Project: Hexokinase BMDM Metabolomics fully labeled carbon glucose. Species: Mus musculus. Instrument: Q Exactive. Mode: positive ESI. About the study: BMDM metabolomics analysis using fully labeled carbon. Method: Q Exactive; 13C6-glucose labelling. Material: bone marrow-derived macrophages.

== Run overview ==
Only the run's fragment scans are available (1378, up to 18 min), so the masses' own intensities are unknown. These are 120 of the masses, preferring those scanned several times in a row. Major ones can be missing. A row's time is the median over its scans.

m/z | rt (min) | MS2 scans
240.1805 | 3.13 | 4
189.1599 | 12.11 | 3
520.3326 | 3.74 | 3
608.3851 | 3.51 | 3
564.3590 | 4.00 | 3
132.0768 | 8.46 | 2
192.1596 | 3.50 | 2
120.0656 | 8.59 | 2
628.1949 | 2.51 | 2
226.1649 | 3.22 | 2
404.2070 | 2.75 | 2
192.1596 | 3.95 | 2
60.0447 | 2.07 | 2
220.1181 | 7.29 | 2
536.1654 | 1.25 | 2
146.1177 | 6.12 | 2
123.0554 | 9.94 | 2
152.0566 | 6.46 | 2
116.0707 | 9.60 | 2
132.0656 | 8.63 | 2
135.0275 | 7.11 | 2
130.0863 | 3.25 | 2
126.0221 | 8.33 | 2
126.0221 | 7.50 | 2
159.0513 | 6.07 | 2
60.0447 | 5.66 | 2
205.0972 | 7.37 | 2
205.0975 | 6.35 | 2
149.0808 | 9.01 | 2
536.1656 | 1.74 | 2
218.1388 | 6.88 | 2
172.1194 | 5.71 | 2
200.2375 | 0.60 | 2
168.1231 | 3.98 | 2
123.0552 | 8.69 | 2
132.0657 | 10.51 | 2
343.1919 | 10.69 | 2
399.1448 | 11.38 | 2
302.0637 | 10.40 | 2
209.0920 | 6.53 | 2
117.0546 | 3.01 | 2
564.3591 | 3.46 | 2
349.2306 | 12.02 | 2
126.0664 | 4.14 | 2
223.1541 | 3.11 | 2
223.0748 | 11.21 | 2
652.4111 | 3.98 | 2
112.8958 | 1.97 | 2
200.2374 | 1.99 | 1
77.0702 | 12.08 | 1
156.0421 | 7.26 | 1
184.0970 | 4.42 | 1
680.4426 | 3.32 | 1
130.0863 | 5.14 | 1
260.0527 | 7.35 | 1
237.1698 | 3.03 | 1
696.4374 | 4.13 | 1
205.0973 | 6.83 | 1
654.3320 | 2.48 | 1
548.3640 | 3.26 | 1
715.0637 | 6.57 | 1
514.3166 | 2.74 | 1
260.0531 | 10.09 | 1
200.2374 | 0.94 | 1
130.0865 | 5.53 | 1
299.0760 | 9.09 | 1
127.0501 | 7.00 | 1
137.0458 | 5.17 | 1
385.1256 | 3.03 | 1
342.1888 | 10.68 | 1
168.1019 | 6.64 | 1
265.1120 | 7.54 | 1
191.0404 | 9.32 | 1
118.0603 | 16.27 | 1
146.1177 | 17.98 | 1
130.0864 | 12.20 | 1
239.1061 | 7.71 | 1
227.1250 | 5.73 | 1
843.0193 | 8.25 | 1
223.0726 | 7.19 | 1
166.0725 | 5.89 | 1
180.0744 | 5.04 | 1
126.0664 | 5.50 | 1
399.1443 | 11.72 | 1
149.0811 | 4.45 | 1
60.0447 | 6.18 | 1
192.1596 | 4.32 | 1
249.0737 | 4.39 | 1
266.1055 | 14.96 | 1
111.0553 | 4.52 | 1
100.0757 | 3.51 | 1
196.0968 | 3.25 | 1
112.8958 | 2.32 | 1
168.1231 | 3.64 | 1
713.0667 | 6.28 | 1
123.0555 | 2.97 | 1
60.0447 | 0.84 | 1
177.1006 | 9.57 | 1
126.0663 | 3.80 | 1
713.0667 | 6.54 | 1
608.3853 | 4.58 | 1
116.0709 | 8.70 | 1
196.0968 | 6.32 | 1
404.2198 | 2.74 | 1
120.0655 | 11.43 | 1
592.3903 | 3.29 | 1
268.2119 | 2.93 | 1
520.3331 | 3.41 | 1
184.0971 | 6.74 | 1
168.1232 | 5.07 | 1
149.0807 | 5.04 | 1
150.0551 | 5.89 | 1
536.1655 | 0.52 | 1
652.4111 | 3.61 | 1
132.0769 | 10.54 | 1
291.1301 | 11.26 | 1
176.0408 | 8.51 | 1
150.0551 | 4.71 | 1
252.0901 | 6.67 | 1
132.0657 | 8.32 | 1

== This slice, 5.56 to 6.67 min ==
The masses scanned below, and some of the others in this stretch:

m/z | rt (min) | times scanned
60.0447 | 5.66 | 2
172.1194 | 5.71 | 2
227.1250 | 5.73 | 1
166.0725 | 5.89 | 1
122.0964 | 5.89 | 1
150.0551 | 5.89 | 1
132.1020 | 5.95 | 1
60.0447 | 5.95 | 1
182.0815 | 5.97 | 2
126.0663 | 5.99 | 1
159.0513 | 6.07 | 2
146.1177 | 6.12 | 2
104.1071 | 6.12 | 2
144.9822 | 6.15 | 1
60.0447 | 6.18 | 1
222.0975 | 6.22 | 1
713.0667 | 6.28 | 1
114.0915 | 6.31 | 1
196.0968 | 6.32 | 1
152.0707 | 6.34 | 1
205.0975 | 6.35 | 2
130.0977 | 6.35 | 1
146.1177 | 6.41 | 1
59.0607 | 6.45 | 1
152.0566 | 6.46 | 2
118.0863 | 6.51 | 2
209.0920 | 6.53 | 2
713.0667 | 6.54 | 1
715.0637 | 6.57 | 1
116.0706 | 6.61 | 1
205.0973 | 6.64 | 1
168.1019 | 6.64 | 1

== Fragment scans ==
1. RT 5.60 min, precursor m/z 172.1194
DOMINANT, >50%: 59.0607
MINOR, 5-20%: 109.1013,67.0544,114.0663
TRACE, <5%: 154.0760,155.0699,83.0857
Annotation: Ranked ion formulas (unconfirmed): C6H14N5O+, score 0.58. The first would be C6H13N5O as [M+H]+. If C6H14N5O+: assigned product ions: 114.0663 C4H8N3O+, 59.0607 C2H7N2+.

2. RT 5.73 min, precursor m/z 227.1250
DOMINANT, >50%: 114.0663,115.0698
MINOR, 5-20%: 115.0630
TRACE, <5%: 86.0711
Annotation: Ion formula probably C8H15N6O2+. Confidence 0.79.
Peak formulas, by exact mass: 114.0663: C4H8N3O+

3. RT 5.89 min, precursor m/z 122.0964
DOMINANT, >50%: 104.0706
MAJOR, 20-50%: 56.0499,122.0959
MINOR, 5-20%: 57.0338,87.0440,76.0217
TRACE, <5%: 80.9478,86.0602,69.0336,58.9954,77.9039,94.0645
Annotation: Composition C8H12N+; not identified further.

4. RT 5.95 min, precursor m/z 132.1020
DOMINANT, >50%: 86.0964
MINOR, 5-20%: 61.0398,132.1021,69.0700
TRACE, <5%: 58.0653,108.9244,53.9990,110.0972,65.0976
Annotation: Tentatively Isoleucine, CCC(C)C(N)C(=O)O or a related isomer (C6H13NO2, [M+H]+). Confidence 0.52.
Peak formulas, by exact mass: 58.0653: C3H8N+ (C3H6O2 lost); 69.0700: C5H9+ (CH5NO2 lost); 86.0964: C5H12N+ (CH2O2 lost); 132.1021: precursor

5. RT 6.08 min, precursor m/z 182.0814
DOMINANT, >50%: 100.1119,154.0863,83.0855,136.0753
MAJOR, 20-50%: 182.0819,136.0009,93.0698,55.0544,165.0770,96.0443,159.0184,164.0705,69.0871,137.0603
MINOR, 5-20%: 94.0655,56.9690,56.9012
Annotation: Composition C9H12NO3+; not identified further. Confidence 1.00.
Possible structures for C9H11NO3 [M+H]+ (probability): Tyrosine, NC(Cc1ccc(O)cc1)C(=O)O: 0.13; CC12C(=O)N=C(O)C1C1CCC2O1: 0.05; not listed: 0.82
Peak formulas, by exact mass: 55.0544: C4H7+; 83.0855: C6H11+ (C3HNO3 lost); 93.0698: C7H9+ (C2H3NO3 lost); 94.0655: C6H8N+ (C3H4O3 lost); 96.0443: C5H6NO+ (C4H6O2 lost); 136.0753: C8H10NO+ (CH2O2 lost); 137.0603: C8H9O2+ (CH3NO lost); 154.0863: C8H12NO2+ (CO lost); 164.0705: C9H10NO2+ (H2O lost); 182.0819: precursor

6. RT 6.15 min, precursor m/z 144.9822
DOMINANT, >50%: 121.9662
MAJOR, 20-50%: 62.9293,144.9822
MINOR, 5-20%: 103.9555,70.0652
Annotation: Likely inorganic or metal-containing ion. Confidence 0.80.

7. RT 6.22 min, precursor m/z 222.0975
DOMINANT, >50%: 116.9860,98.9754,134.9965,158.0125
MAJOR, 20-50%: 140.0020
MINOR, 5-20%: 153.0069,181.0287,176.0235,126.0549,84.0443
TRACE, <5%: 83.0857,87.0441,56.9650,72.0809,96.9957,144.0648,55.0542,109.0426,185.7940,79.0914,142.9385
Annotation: Fragments with one fitting formula: 84.0443 C4H6NO+.

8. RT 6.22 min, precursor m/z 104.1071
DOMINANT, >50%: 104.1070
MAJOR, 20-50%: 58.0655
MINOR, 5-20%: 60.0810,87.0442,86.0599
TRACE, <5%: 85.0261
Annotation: Tentatively Choline, C[N+](C)(C)CCO or a related isomer (C5H14NO, [M]+). Confidence 0.59.
Possible structures for C5H14NO [M]+ (probability): Choline, C[N+](C)(C)CCO: 0.44; not listed: 0.56
Peak formulas, by exact mass: 58.0655: C3H8N+ (C2H6O lost); 60.0810: C3H10N+ (C2H4O lost); 104.1070: precursor

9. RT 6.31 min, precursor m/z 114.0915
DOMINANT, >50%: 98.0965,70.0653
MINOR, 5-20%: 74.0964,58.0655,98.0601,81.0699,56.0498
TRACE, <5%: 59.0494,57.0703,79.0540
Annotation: Composition C6H12NO+; not identified further.

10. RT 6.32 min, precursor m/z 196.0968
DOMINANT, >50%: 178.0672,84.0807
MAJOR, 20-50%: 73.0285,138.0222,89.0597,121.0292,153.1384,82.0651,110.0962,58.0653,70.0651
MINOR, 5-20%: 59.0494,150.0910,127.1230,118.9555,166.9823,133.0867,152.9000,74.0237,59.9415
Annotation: Ion formula probably C10H14NO3+. Confidence 0.65.
Peak formulas, by exact mass: 58.0653: C3H8N+; 59.0494: C3H7O+; 70.0651: C4H8N+; 73.0285: C3H5O2+; 74.0237: C2H4NO2+; 82.0651: C5H8N+; 84.0807: C5H10N+; 89.0597: C4H9O2+; 110.0962: C7H12N+ (C3H2O3 lost); 121.0292: C7H5O2+ (C3H9NO lost); 150.0910: C9H12NO+ (CH2O2 lost)

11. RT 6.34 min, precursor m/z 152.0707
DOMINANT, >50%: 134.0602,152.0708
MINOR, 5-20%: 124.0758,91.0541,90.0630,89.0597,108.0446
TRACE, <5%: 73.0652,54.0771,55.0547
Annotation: Composition C8H10NO2+; not identified further. Confidence 1.00.
Peak formulas, by exact mass: 91.0541: C7H7+ (CH3NO2 lost); 108.0446: C6H6NO+ (C2H4O lost); 124.0758: C7H10NO+ (CO lost); 134.0602: C8H8NO+ (H2O lost); 152.0708: precursor

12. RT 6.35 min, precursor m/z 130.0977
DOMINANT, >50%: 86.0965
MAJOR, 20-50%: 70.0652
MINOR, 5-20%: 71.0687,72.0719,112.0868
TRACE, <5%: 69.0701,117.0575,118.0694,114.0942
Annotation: C5H12N3O+; most likely C5H11N3O as [M+H]+. No structure assigned.

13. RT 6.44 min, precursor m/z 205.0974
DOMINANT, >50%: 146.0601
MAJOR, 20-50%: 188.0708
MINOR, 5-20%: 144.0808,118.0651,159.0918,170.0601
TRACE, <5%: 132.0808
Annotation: Putatively Tryptophan (C11H12N2O2, [M+H]+): NC(Cc1c[nH]c2ccccc12)C(=O)O.
Peak formulas, by exact mass: 118.0651: C8H8N+ (C3H5NO2 lost); 132.0808: C9H10N+ (C2H3NO2 lost); 144.0808: C10H10N+ (CH3NO2 lost); 146.0601: C9H8NO+ (C2H5NO lost); 159.0918: C10H11N2+ tryptophan immonium; 170.0601: C11H8NO+ (H2O + NH3 lost); 188.0708: C11H10NO2+ (NH3 lost)

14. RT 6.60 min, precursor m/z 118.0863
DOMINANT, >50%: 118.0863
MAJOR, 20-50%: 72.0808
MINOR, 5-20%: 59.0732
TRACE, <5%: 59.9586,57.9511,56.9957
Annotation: Composition C5H12NO2+; not identified further. Confidence 1.00.
Peak formulas, by exact mass: 72.0808: C4H10N+ (CH2O2 lost); 118.0863: precursor

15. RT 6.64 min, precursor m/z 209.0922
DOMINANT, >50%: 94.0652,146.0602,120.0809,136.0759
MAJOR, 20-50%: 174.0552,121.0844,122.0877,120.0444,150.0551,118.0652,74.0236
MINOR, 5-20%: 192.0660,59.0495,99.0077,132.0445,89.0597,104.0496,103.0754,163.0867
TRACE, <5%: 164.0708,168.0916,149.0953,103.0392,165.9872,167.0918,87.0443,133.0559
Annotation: Formula C10H12N2O3, ion [M+H]+. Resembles Kynurenine (c1cccc(N)c1C(=O)CC(N)C(=O)O) but not peak for peak; possibly an isomer.
Peak formulas, by exact mass: 74.0236: C2H4NO2+; 94.0652: C6H8N+; 99.0077: C4H3O3+; 104.0496: C7H6N+; 118.0652: C8H8N+ (C2H5NO3 lost); 120.0444: C7H6NO+ (C3H7NO2 lost); 132.0445: C8H6NO+ (C2H7NO2 lost); 136.0759: C8H10NO+ (C2H3NO2 lost); 146.0602: C9H8NO+ (CH5NO2 lost); 150.0551: C8H8NO2+ (C2H5NO lost); 164.0708: C9H10NO2+ (CH3NO lost); 174.0552: C10H8NO2+ (H2O + NH3 lost); 192.0660: C10H10NO3+ (NH3 lost)

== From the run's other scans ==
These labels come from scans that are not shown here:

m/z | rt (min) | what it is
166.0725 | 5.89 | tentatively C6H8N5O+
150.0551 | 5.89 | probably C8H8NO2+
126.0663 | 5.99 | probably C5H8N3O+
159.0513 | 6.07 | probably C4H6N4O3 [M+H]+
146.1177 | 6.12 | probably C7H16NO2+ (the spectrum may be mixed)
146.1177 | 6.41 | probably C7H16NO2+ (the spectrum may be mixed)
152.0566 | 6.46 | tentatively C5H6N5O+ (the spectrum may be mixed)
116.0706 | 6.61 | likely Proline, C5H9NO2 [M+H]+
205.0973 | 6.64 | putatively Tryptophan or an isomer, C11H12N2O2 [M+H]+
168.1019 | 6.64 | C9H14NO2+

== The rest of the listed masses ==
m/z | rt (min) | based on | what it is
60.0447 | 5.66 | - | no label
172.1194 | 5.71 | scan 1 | no label
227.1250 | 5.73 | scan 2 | tentatively C8H15N6O2+
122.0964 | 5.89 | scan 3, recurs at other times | probably C8H12N+ (perhaps background, or a peak's tail)
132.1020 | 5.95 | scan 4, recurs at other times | tentatively Isoleucine or an isomer, C6H13NO2 [M+H]+ (perhaps background, or a peak's tail)
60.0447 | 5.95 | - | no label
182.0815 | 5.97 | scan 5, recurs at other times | C9H12NO3+ (perhaps background, or a peak's tail)
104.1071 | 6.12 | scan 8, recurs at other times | tentatively Choline or an isomer, C5H14NO [M]+ (perhaps background, or a peak's tail)
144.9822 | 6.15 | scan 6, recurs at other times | probably an inorganic or metal-containing ion (perhaps background, or a peak's tail)
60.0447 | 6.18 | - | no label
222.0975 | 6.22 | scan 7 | no label
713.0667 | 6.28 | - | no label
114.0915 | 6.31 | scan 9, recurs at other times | probably C6H12NO+ (perhaps background, or a peak's tail)
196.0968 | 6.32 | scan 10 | tentatively C10H14NO3+
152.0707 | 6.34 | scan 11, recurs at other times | C8H10NO2+ (perhaps background, or a peak's tail)
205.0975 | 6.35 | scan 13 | putatively Tryptophan, C11H12N2O2 [M+H]+
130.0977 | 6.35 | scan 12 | probably C5H11N3O [M+H]+
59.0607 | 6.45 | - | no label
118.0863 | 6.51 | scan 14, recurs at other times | C5H12NO2+ (perhaps background, or a peak's tail)
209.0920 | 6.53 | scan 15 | tentatively Kynurenine or an isomer, C10H12N2O3 [M+H]+
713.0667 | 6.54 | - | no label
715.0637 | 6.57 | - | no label